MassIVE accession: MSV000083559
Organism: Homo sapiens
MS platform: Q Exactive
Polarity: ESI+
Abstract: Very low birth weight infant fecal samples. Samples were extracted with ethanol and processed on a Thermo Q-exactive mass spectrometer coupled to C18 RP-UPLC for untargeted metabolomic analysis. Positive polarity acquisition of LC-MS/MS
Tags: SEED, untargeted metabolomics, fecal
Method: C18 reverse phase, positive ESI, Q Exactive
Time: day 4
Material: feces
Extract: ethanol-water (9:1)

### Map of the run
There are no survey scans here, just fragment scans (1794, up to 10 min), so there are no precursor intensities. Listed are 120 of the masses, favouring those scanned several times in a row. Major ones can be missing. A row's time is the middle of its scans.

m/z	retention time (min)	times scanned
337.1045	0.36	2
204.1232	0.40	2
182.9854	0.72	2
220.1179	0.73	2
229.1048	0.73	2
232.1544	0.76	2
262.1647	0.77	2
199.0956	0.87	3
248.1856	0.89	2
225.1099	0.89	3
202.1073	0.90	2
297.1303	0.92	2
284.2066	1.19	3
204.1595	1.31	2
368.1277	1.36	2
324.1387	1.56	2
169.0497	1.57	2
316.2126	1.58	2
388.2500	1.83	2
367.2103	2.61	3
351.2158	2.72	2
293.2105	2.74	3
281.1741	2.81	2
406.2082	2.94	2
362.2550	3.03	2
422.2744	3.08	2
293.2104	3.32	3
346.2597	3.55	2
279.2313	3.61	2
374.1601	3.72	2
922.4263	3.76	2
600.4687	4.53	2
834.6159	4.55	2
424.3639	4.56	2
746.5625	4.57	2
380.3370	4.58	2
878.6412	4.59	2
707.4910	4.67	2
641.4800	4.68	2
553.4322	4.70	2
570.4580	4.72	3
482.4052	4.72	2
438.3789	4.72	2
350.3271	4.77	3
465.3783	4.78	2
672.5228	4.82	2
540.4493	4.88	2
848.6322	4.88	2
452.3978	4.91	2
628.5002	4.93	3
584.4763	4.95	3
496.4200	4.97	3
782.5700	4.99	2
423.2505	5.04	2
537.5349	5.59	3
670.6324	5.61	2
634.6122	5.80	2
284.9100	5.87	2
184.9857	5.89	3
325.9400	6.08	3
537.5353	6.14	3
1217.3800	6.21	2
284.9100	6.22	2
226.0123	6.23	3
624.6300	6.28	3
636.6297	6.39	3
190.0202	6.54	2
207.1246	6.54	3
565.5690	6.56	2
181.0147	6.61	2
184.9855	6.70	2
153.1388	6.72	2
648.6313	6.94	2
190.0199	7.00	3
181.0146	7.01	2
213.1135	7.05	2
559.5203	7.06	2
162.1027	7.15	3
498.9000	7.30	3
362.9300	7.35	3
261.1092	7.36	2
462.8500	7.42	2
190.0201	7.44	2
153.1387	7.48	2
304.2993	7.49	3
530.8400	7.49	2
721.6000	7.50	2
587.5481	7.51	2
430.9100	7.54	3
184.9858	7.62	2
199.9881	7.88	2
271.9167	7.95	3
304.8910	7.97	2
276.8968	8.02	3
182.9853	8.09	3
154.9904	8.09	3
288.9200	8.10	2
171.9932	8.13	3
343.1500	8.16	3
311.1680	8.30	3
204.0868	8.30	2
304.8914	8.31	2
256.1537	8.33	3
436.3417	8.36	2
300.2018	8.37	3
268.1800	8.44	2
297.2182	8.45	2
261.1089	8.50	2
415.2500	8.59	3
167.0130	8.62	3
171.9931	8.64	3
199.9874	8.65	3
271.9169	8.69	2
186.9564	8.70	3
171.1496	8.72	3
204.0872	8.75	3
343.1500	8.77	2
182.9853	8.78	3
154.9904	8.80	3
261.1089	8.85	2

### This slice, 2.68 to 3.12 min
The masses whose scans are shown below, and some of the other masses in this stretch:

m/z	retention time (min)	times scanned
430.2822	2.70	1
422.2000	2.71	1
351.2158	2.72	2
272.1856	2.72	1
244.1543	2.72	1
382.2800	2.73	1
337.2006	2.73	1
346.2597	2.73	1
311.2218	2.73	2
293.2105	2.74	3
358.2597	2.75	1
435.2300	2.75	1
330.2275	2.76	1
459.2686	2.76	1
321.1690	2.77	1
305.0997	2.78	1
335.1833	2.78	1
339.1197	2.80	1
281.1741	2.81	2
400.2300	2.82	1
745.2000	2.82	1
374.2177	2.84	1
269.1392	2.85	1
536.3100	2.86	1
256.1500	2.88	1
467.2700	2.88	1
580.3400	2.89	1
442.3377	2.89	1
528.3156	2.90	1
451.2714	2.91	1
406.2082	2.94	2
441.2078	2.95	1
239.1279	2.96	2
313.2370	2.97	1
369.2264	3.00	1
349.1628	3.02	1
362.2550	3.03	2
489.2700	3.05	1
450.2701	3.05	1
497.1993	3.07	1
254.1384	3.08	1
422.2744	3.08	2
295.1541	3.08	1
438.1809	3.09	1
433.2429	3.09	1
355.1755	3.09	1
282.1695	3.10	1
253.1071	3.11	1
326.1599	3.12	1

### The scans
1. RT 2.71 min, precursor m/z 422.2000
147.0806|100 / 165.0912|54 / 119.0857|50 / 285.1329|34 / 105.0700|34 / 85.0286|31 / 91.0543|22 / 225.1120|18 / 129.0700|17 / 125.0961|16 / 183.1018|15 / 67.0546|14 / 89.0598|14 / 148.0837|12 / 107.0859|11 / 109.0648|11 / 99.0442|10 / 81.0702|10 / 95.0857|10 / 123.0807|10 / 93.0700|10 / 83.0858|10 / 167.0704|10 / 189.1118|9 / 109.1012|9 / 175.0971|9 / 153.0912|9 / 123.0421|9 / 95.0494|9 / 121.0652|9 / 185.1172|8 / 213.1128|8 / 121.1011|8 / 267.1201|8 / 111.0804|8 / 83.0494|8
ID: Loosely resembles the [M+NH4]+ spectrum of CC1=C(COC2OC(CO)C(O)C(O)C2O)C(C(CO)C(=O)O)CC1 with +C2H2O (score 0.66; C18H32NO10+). Tentative formulas, best first: C22H32NO5S+ 0.41; C18H32NO10+ 0.14. Fragments with one fitting formula: 129.0700 C10H9+, 121.1011 C9H13+, 119.0857 C9H11+, 109.1012 C8H13+, 107.0859 C8H11+, 105.0700 C8H9+, 95.0857 C7H11+, 93.0700 C7H9+, 91.0543 C7H7+, 89.0598 C4H9O2+, 85.0286 C4H5O2+, 83.0858 C6H11+, 81.0702 C6H9+, 67.0546 C5H7+. Commonly read as 91.0543 (benzyl or tropylium), though other structures fit.

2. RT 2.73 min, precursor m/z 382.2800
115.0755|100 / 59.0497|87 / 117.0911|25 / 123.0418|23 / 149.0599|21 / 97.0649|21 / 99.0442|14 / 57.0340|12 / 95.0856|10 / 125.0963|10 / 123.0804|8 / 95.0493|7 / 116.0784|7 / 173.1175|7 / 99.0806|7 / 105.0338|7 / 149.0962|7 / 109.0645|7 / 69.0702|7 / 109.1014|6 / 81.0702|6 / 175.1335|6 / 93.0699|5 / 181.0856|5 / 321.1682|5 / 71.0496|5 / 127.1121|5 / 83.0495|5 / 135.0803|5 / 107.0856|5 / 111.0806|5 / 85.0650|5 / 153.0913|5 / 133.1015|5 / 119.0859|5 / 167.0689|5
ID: Ion C18H40NO7+, likely [M+NH4]+ of C18H36O7; structure open. Confidence 0.94. Likely class: Organooxygen compounds.
Peak assignments: 181.0856 C10H13O3+; 175.1335 C9H19O3+; 173.1175 C9H17O3+; 153.0913 C9H13O2+; 149.0962 C10H13O+; 149.0599 C9H9O2+; 135.0803 C9H11O+; 133.1015 C10H13+; 127.1121 C8H15O+; 125.0963 C8H13O+; 123.0804 C8H11O+; 119.0859 C9H11+; 117.0911 C6H13O2+; 115.0755 C6H11O2+; 111.0806 C7H11O+; 109.1014 C8H13+; 109.0645 C7H9O+; 107.0856 C8H11+; 105.0338 C7H5O+; 99.0806 C6H11O+; 99.0442 C5H7O2+; 97.0649 C6H9O+; 95.0856 C7H11+; 95.0493 C6H7O+; 93.0699 C7H9+; 85.0650 C5H9O+; 83.0495 C5H7O+; 81.0702 C6H9+; 71.0496 C4H7O+; 69.0702 C5H9+; 59.0497 C3H7O+; 57.0340 C3H5O+

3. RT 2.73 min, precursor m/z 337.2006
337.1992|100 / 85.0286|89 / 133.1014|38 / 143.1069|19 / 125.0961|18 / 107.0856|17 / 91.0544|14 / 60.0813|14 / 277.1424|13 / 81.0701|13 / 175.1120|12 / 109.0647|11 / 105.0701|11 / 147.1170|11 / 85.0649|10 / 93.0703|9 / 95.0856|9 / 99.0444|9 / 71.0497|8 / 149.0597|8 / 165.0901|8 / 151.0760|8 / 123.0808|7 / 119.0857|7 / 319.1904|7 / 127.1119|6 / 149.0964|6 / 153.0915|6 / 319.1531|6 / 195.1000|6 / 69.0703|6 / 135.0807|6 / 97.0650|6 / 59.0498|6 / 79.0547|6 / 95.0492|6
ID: Ion formula probably C19H29O5+. This ion alone may not settle the call. Confidence 0.71.
Peak assignments: 337.1992 C19H29O5+ precursor; 319.1904 C19H27O4+ (H2O lost); 277.1424 C16H21O4+ (C3H8O lost); 175.1120 C12H15O+; 165.0901 C10H13O2+; 153.0915 C9H13O2+; 151.0760 C9H11O2+; 149.0964 C10H13O+; 149.0597 C9H9O2+; 147.1170 C11H15+; 143.1069 C8H15O2+; 135.0807 C9H11O+; 133.1014 C10H13+; 127.1119 C8H15O+; 125.0961 C8H13O+; 123.0808 C8H11O+; 119.0857 C9H11+; 109.0647 C7H9O+; 107.0856 C8H11+; 105.0701 C8H9+; 99.0444 C5H7O2+; 97.0650 C6H9O+; 95.0856 C7H11+; 95.0492 C6H7O+; 93.0703 C7H9+; 91.0544 C7H7+; 85.0649 C5H9O+; 85.0286 C4H5O2+; 81.0701 C6H9+; 79.0547 C6H7+; 71.0497 C4H7O+; 69.0703 C5H9+; 59.0498 C3H7O+

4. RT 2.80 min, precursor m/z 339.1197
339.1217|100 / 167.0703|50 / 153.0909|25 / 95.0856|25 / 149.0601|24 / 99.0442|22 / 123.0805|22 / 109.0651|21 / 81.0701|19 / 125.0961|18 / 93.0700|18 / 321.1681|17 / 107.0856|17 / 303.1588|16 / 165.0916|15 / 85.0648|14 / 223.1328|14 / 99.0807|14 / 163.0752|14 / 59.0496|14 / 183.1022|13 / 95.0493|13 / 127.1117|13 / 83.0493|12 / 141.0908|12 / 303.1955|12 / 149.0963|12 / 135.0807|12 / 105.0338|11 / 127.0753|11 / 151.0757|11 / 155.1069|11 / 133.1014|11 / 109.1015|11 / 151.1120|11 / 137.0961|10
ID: Tentative formulas, best first: C15H19N2O7+ 0.11. Fragments with one fitting formula: 133.1014 C10H13+, 109.1015 C8H13+, 107.0856 C8H11+, 95.0856 C7H11+, 93.0700 C7H9+, 81.0701 C6H9+, 59.0496 C3H7O+.

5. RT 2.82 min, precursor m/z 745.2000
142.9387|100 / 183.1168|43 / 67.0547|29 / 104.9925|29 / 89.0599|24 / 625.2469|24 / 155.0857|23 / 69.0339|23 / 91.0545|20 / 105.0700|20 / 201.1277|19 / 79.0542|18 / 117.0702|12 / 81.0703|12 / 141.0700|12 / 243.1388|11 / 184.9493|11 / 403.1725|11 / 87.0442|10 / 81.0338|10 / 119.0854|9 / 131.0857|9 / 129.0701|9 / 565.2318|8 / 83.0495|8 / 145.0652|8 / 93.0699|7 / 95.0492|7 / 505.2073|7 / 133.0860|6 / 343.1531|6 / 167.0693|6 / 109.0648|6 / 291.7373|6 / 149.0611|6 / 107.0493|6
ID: Fragments with one fitting formula: 155.0857 C12H11+, 141.0700 C11H9+, 131.0857 C10H11+, 129.0701 C10H9+, 119.0854 C9H11+, 117.0702 C9H9+, 105.0700 C8H9+, 93.0699 C7H9+, 91.0545 C7H7+, 89.0599 C4H9O2+, 87.0442 C4H7O2+, 81.0703 C6H9+, 79.0542 C6H7+, 67.0547 C5H7+. Commonly read as 91.0545 (benzyl or tropylium), 89.0599 (polyethylene glycol unit), though other structures fit.

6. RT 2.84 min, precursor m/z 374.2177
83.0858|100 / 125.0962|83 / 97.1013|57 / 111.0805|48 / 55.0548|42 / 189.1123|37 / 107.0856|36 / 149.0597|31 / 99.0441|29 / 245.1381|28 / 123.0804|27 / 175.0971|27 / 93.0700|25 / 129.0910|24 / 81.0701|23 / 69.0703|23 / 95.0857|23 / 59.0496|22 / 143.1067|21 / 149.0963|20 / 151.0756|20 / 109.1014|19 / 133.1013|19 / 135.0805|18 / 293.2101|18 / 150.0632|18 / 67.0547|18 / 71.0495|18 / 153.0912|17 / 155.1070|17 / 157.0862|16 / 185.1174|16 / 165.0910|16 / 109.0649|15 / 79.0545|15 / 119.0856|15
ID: Ion formula probably C18H32NO7+. Confidence 0.62.
Peak assignments: 245.1381 C12H21O5+; 189.1123 C9H17O4+; 185.1174 C10H17O3+; 175.0971 C8H15O4+; 165.0910 C10H13O2+; 157.0862 C8H13O3+; 155.1070 C9H15O2+; 153.0912 C9H13O2+; 151.0756 C9H11O2+; 149.0963 C10H13O+; 149.0597 C9H9O2+; 143.1067 C8H15O2+; 135.0805 C9H11O+; 133.1013 C10H13+; 129.0910 C7H13O2+; 125.0962 C8H13O+; 123.0804 C8H11O+; 119.0856 C9H11+; 111.0805 C7H11O+; 109.1014 C8H13+; 109.0649 C7H9O+; 107.0856 C8H11+; 99.0441 C5H7O2+; 97.1013 C7H13+; 95.0857 C7H11+; 93.0700 C7H9+; 83.0858 C6H11+; 81.0701 C6H9+; 79.0545 C6H7+; 71.0495 C4H7O+; 69.0703 C5H9+; 67.0547 C5H7+; 59.0496 C3H7O+; 55.0548 C4H7+

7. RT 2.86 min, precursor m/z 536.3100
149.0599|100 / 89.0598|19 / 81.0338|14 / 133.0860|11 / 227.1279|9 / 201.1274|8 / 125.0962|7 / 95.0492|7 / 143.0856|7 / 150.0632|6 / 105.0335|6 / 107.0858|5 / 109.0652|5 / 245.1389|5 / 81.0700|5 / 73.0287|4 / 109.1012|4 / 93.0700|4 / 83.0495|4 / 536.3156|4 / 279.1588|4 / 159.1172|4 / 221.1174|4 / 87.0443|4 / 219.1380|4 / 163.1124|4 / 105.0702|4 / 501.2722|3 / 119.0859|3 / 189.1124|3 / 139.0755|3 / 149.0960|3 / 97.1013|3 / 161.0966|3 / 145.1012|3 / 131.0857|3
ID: Fragments with one fitting formula: 143.0856 C11H11+, 107.0858 C8H11+, 89.0598 C4H9O2+. Commonly read as 89.0598 (polyethylene glycol unit), though other structures fit.

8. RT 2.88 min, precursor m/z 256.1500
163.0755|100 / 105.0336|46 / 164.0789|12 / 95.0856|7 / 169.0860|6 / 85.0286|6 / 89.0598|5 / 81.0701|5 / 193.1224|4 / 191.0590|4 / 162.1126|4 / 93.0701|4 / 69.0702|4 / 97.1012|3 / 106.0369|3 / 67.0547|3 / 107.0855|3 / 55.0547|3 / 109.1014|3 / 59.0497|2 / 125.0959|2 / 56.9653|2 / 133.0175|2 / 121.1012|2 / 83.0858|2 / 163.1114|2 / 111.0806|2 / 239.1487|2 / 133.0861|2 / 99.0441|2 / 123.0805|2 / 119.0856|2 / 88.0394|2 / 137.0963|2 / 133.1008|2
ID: Fragments with one fitting formula: 89.0598 C4H9O2+, 81.0701 C6H9+.

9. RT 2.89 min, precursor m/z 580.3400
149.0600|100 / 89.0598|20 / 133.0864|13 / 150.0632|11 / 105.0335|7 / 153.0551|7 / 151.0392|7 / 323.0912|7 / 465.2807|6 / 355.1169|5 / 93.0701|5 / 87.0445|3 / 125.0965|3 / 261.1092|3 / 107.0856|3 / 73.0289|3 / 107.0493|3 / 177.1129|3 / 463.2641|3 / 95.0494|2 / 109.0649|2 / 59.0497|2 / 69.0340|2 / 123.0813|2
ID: Fragments with one fitting formula: 93.0701 C7H9+, 89.0598 C4H9O2+. Commonly read as 89.0598 (polyethylene glycol unit), though other structures fit.

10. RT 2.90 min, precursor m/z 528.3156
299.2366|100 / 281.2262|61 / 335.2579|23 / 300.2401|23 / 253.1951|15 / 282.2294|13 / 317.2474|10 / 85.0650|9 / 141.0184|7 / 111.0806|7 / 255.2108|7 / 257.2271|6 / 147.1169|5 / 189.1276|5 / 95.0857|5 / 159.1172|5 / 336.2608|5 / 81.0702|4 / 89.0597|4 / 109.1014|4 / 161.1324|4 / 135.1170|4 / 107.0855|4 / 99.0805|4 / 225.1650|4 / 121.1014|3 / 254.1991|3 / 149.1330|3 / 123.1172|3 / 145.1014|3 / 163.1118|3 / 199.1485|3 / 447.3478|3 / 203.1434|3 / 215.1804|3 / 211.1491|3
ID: Ion C27H46NO9+, likely [M+NH4]+ of C27H42O9; structure open. Confidence 0.95. Likely class: Steroids and steroid derivatives.
Peak assignments: 335.2579 C21H35O3+; 317.2474 C21H33O2+; 299.2366 C21H31O+; 281.2262 C21H29+; 257.2271 C19H29+; 255.2108 C19H27+; 253.1951 C19H25+; 189.1276 C13H17O+; 159.1172 C12H15+; 147.1169 C11H15+; 141.0184 C6H5O4+; 111.0806 C7H11O+; 95.0857 C7H11+; 85.0650 C5H9O+; 81.0702 C6H9+

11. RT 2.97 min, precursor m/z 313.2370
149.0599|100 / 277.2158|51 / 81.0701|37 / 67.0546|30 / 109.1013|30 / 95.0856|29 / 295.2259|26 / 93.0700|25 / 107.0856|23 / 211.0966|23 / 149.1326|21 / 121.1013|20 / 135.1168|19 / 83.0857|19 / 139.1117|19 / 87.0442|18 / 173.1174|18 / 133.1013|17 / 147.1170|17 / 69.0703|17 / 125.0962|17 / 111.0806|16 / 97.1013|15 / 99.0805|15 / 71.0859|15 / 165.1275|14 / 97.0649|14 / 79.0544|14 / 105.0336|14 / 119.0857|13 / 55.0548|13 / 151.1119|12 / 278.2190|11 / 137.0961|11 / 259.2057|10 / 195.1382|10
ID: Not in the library, but it fragments like FA 18:1;O2 offset by -2.0157 = -H2. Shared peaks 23, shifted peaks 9. Ion C18H33O4+, neutral C18H32O4. The scaffold is a hypothesis.
Peak assignments: 277.2158 C18H29O2+ (2 H2O lost); 259.2057 C18H27O+ (3 H2O lost); 195.1382 C12H19O2+; 165.1275 C11H17O+; 151.1119 C10H15O+; 149.1326 C11H17+; 149.0599 C9H9O2+; 147.1170 C11H15+; 135.1168 C10H15+; 133.1013 C10H13+; 121.1013 C9H13+; 119.0857 C9H11+; 111.0806 C7H11O+; 109.1013 C8H13+; 107.0856 C8H11+; 105.0336 C7H5O+; 99.0805 C6H11O+; 97.1013 C7H13+; 97.0649 C6H9O+; 95.0856 C7H11+; 93.0700 C7H9+; 83.0857 C6H11+; 81.0701 C6H9+; 79.0544 C6H7+; 71.0859 C5H11+; 69.0703 C5H9+; 67.0546 C5H7+; 55.0548 C4H7+

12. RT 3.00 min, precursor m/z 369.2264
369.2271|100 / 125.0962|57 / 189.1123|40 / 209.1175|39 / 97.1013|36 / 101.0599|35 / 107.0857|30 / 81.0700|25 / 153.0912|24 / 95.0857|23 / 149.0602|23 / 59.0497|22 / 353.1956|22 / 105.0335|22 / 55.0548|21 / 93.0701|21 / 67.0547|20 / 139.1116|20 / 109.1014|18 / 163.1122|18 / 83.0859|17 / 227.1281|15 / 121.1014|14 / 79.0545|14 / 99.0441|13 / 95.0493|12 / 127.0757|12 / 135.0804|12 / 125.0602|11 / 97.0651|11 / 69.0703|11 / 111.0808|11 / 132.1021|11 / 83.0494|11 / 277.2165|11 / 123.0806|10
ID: The ion is C20H33O6+. This ion alone may not settle the call. Confidence 0.94.
Peak assignments: 369.2271 C20H33O6+ precursor; 353.1956 C19H29O6+ (CH4 lost); 277.2165 C18H29O2+ (C2H4O4 lost); 227.1281 C12H19O4+; 209.1175 C12H17O3+; 189.1123 C9H17O4+; 163.1122 C11H15O+; 153.0912 C9H13O2+; 149.0602 C9H9O2+; 139.1116 C9H15O+; 135.0804 C9H11O+; 127.0757 C7H11O2+; 125.0962 C8H13O+; 125.0602 C7H9O2+; 123.0806 C8H11O+; 121.1014 C9H13+; 111.0808 C7H11O+; 109.1014 C8H13+; 107.0857 C8H11+; 105.0335 C7H5O+; 101.0599 C5H9O2+; 99.0441 C5H7O2+; 97.1013 C7H13+; 97.0651 C6H9O+; 95.0857 C7H11+; 95.0493 C6H7O+; 93.0701 C7H9+; 83.0859 C6H11+; 83.0494 C5H7O+; 81.0700 C6H9+; 79.0545 C6H7+; 69.0703 C5H9+; 67.0547 C5H7+; 59.0497 C3H7O+; 55.0548 C4H7+

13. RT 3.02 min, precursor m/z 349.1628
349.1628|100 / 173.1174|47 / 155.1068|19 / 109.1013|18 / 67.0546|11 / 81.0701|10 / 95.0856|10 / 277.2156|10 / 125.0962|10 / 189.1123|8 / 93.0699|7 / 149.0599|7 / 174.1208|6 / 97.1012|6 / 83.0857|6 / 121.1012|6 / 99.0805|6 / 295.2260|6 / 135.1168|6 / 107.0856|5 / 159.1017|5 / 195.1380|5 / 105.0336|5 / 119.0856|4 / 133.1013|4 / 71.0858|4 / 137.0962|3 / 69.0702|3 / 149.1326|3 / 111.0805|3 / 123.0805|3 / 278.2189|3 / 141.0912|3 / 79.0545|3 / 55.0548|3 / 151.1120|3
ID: Ion formula probably C17H26NaO6+. Confidence 0.51.
Peak assignments: 349.1628 C17H26NaO6+ precursor; 195.1380 C12H19O2+; 189.1123 C9H17O4+; 173.1174 C9H17O3+; 159.1017 C8H15O3+; 155.1068 C9H15O2+; 151.1120 C10H15O+; 149.1326 C11H17+; 149.0599 C9H9O2+; 141.0912 C8H13O2+; 137.0962 C9H13O+; 135.1168 C10H15+; 133.1013 C10H13+; 125.0962 C8H13O+; 123.0805 C8H11O+; 121.1012 C9H13+; 119.0856 C9H11+; 111.0805 C7H11O+; 109.1013 C8H13+; 107.0856 C8H11+; 105.0336 C7H5O+; 99.0805 C6H11O+; 97.1012 C7H13+; 95.0856 C7H11+; 93.0699 C7H9+; 83.0857 C6H11+; 81.0701 C6H9+; 79.0545 C6H7+; 71.0858 C5H11+; 69.0702 C5H9+; 67.0546 C5H7+; 55.0548 C4H7+
Possible structures for C17H26O6 [M+Na]+ (probability): 2-[2-[2-(2-ethoxyethoxy)ethoxy]ethoxy]ethyl benzoate, CCOCCOCCOCCOCCOC(=O)c1ccccc1 0.49; other 0.51

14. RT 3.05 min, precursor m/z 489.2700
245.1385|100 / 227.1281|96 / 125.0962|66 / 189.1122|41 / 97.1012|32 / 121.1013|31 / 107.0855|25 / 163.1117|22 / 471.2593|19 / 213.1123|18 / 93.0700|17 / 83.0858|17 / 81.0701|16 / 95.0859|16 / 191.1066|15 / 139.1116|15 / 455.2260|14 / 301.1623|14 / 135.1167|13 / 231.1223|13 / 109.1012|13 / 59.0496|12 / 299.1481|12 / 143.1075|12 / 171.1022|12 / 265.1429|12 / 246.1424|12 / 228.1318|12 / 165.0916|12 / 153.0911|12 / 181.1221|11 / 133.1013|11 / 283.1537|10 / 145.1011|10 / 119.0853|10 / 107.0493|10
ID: The ion is C24H41O10+. Confidence 0.98.
Peak assignments: 471.2593 C24H39O9+ (H2O lost); 455.2260 C23H35O9+; 299.1481 C15H23O6+; 283.1537 C15H23O5+; 265.1429 C15H21O4+; 245.1385 C12H21O5+; 231.1223 C11H19O5+; 227.1281 C12H19O4+; 213.1123 C11H17O4+; 191.1066 C12H15O2+; 189.1122 C9H17O4+; 181.1221 C11H17O2+; 171.1022 C9H15O3+; 165.0916 C10H13O2+; 163.1117 C11H15O+; 153.0911 C9H13O2+; 145.1011 C11H13+; 143.1075 C8H15O2+; 139.1116 C9H15O+; 135.1167 C10H15+; 133.1013 C10H13+; 125.0962 C8H13O+; 121.1013 C9H13+; 119.0853 C9H11+; 109.1012 C8H13+; 107.0855 C8H11+; 107.0493 C7H7O+; 97.1012 C7H13+; 95.0859 C7H11+; 93.0700 C7H9+; 83.0858 C6H11+; 81.0701 C6H9+; 59.0496 C3H7O+

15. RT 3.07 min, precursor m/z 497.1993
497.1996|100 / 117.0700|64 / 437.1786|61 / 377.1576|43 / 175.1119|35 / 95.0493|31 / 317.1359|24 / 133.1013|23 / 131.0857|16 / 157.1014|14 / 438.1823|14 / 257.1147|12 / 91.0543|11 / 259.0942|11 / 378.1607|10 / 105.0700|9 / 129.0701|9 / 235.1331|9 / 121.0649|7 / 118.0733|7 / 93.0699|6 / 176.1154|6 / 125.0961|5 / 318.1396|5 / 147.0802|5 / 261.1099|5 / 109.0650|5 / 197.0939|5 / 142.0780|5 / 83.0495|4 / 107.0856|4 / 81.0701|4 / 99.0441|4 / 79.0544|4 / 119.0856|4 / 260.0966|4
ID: Ion C22H34NaO11+, likely [M+Na]+ of C22H34O11; structure open. Confidence 0.95.
Peak assignments: 497.1996 C22H34NaO11+ precursor; 437.1786 C20H30NaO9+ (C2H4O2 lost); 317.1359 C16H22NaO5+; 261.1099 C13H18NaO4+; 259.0942 C13H16NaO4+; 257.1147 C14H18NaO3+; 235.1331 C14H19O3+; 197.0939 C12H14NaO+; 175.1119 C12H15O+; 157.1014 C12H13+; 147.0802 C10H11O+; 133.1013 C10H13+; 131.0857 C10H11+; 129.0701 C10H9+; 125.0961 C8H13O+; 121.0649 C8H9O+; 119.0856 C9H11+; 117.0700 C9H9+; 109.0650 C7H9O+; 107.0856 C8H11+; 105.0700 C8H9+; 99.0441 C5H7O2+; 95.0493 C6H7O+; 93.0699 C7H9+; 91.0543 C7H7+; 83.0495 C5H7O+; 81.0701 C6H9+; 79.0544 C6H7+

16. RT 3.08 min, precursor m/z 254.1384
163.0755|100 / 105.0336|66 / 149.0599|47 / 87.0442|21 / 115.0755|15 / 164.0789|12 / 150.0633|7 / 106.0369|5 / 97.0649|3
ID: Ion C13H20NO4+, likely [M+NH4]+ of C13H16O4; structure open. Confidence 0.97. Likely class: Benzene and substituted derivatives.
Peak assignments: 163.0755 C10H11O2+ (C3H9NO2 lost); 149.0599 C9H9O2+; 115.0755 C6H11O2+; 105.0336 C7H5O+; 87.0442 C4H7O2+

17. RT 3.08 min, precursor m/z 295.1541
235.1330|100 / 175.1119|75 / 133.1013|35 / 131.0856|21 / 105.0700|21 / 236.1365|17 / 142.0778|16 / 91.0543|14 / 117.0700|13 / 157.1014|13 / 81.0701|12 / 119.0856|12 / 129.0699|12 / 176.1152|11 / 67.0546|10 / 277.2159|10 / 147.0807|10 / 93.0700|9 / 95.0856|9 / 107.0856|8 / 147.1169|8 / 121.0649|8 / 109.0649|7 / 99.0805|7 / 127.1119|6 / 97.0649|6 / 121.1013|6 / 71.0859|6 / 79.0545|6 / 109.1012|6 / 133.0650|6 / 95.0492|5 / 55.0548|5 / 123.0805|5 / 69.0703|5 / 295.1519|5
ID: Ion C16H23O5+, likely [M+H]+ of C16H22O5; structure open. Confidence 0.98.
Peak assignments: 295.1519 C16H23O5+ precursor; 235.1330 C14H19O3+ (C2H4O2 lost); 175.1119 C12H15O+; 157.1014 C12H13+; 147.1169 C11H15+; 147.0807 C10H11O+; 142.0778 C11H10+•; 133.1013 C10H13+; 133.0650 C9H9O+; 131.0856 C10H11+; 129.0699 C10H9+; 127.1119 C8H15O+; 123.0805 C8H11O+; 121.1013 C9H13+; 121.0649 C8H9O+; 119.0856 C9H11+; 117.0700 C9H9+; 109.1012 C8H13+; 109.0649 C7H9O+; 107.0856 C8H11+; 105.0700 C8H9+; 99.0805 C6H11O+; 97.0649 C6H9O+; 95.0856 C7H11+; 95.0492 C6H7O+; 93.0700 C7H9+; 91.0543 C7H7+; 81.0701 C6H9+; 79.0545 C6H7+; 71.0859 C5H11+; 69.0703 C5H9+; 67.0546 C5H7+; 55.0548 C4H7+

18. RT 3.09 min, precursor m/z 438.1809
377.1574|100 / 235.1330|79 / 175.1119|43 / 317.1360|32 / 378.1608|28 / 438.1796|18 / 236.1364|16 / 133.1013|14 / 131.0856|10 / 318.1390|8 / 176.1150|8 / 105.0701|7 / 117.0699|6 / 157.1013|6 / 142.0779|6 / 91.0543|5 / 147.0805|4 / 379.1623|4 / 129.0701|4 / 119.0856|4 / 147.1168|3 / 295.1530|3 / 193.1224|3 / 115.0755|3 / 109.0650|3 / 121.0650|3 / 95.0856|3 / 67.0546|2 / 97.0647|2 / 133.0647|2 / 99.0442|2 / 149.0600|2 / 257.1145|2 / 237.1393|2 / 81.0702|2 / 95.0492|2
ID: Ion C20H30NaO9+, likely [M+Na]+ of C20H30O9; structure open. Confidence 0.90. Likely class: Carboxylic acids and derivatives. What was isolated is the M+1 isotope of that ion.

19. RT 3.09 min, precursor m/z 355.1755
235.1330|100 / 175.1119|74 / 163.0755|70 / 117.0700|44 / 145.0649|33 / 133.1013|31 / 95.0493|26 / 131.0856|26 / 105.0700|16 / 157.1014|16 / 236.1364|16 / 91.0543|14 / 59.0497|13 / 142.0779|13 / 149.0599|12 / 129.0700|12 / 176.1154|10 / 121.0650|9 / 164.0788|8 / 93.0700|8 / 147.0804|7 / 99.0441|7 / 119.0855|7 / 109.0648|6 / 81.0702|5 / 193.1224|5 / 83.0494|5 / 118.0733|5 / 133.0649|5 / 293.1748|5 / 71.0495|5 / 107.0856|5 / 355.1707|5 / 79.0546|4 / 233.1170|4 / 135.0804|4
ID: Ion C18H27O7+, likely [M+H]+ of C18H26O7; structure open. Confidence 0.96.
Peak assignments: 293.1748 C17H25O4+ (CH2O3 lost); 235.1330 C14H19O3+; 233.1170 C14H17O3+; 193.1224 C12H17O2+; 175.1119 C12H15O+; 163.0755 C10H11O2+; 157.1014 C12H13+; 149.0599 C9H9O2+; 147.0804 C10H11O+; 145.0649 C10H9O+; 142.0779 C11H10+•; 135.0804 C9H11O+; 133.1013 C10H13+; 133.0649 C9H9O+; 131.0856 C10H11+; 129.0700 C10H9+; 121.0650 C8H9O+; 119.0855 C9H11+; 117.0700 C9H9+; 109.0648 C7H9O+; 107.0856 C8H11+; 105.0700 C8H9+; 99.0441 C5H7O2+; 95.0493 C6H7O+; 93.0700 C7H9+; 91.0543 C7H7+; 83.0494 C5H7O+; 81.0702 C6H9+; 79.0546 C6H7+; 71.0495 C4H7O+; 59.0497 C3H7O+

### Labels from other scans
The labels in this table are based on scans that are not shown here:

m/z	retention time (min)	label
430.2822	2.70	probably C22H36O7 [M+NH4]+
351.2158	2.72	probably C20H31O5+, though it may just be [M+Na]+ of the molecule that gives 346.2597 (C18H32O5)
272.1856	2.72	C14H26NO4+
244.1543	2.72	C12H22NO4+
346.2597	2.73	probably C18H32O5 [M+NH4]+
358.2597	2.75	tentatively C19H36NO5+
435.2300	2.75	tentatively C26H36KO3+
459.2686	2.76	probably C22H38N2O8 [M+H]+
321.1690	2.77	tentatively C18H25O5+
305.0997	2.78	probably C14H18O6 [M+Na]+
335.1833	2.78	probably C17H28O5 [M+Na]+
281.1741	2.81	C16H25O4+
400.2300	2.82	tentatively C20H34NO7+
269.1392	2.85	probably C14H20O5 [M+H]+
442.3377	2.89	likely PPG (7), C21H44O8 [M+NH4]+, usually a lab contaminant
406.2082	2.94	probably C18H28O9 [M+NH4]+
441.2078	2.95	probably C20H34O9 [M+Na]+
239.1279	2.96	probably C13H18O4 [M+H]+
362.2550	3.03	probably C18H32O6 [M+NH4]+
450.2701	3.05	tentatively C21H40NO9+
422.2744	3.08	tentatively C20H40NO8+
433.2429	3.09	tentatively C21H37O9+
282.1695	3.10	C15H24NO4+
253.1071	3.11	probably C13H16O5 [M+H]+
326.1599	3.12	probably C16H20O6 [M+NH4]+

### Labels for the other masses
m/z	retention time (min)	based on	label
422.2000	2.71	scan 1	no label
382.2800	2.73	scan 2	probably C18H36O7 [M+NH4]+
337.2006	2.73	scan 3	tentatively C19H29O5+
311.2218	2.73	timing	probably [M+H-H2O]+ of the molecule that gives 346.2597 (C18H32O5)
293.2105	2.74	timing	probably [M+H-2H2O]+ of the molecule that gives 346.2597 (C18H32O5)
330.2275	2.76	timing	probably [M+NH4]+ of the molecule that gives 335.1833 (C17H28O5)
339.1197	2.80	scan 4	no label
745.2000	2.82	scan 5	no label
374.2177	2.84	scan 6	tentatively C18H32NO7+
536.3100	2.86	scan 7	no label
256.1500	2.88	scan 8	no label
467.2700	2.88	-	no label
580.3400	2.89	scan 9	no label
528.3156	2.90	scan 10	probably C27H42O9 [M+NH4]+
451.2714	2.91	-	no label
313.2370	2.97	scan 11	C18H33O4+
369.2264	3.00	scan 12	probably C20H33O6+
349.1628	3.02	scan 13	tentatively C17H26NaO6+
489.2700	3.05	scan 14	C24H41O10+
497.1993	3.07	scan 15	probably C22H34O11 [M+Na]+
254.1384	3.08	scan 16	probably C13H16O4 [M+NH4]+
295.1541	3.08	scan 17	probably C16H22O5 [M+H]+
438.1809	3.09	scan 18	perhaps an isotope peak of C20H30NaO9+
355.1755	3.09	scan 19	probably C18H26O7 [M+H]+

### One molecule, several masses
- At 2.73 min, 3 masses probably come from one molecule, C18H32O5: 346.2597 [M+NH4]+, 311.2218 [M+H-H2O]+ and 293.2105 [M+H-2H2O]+.
- At 2.78 min, 2 masses probably come from one molecule, C17H28O5: 335.1833 [M+Na]+ and 330.2275 [M+NH4]+.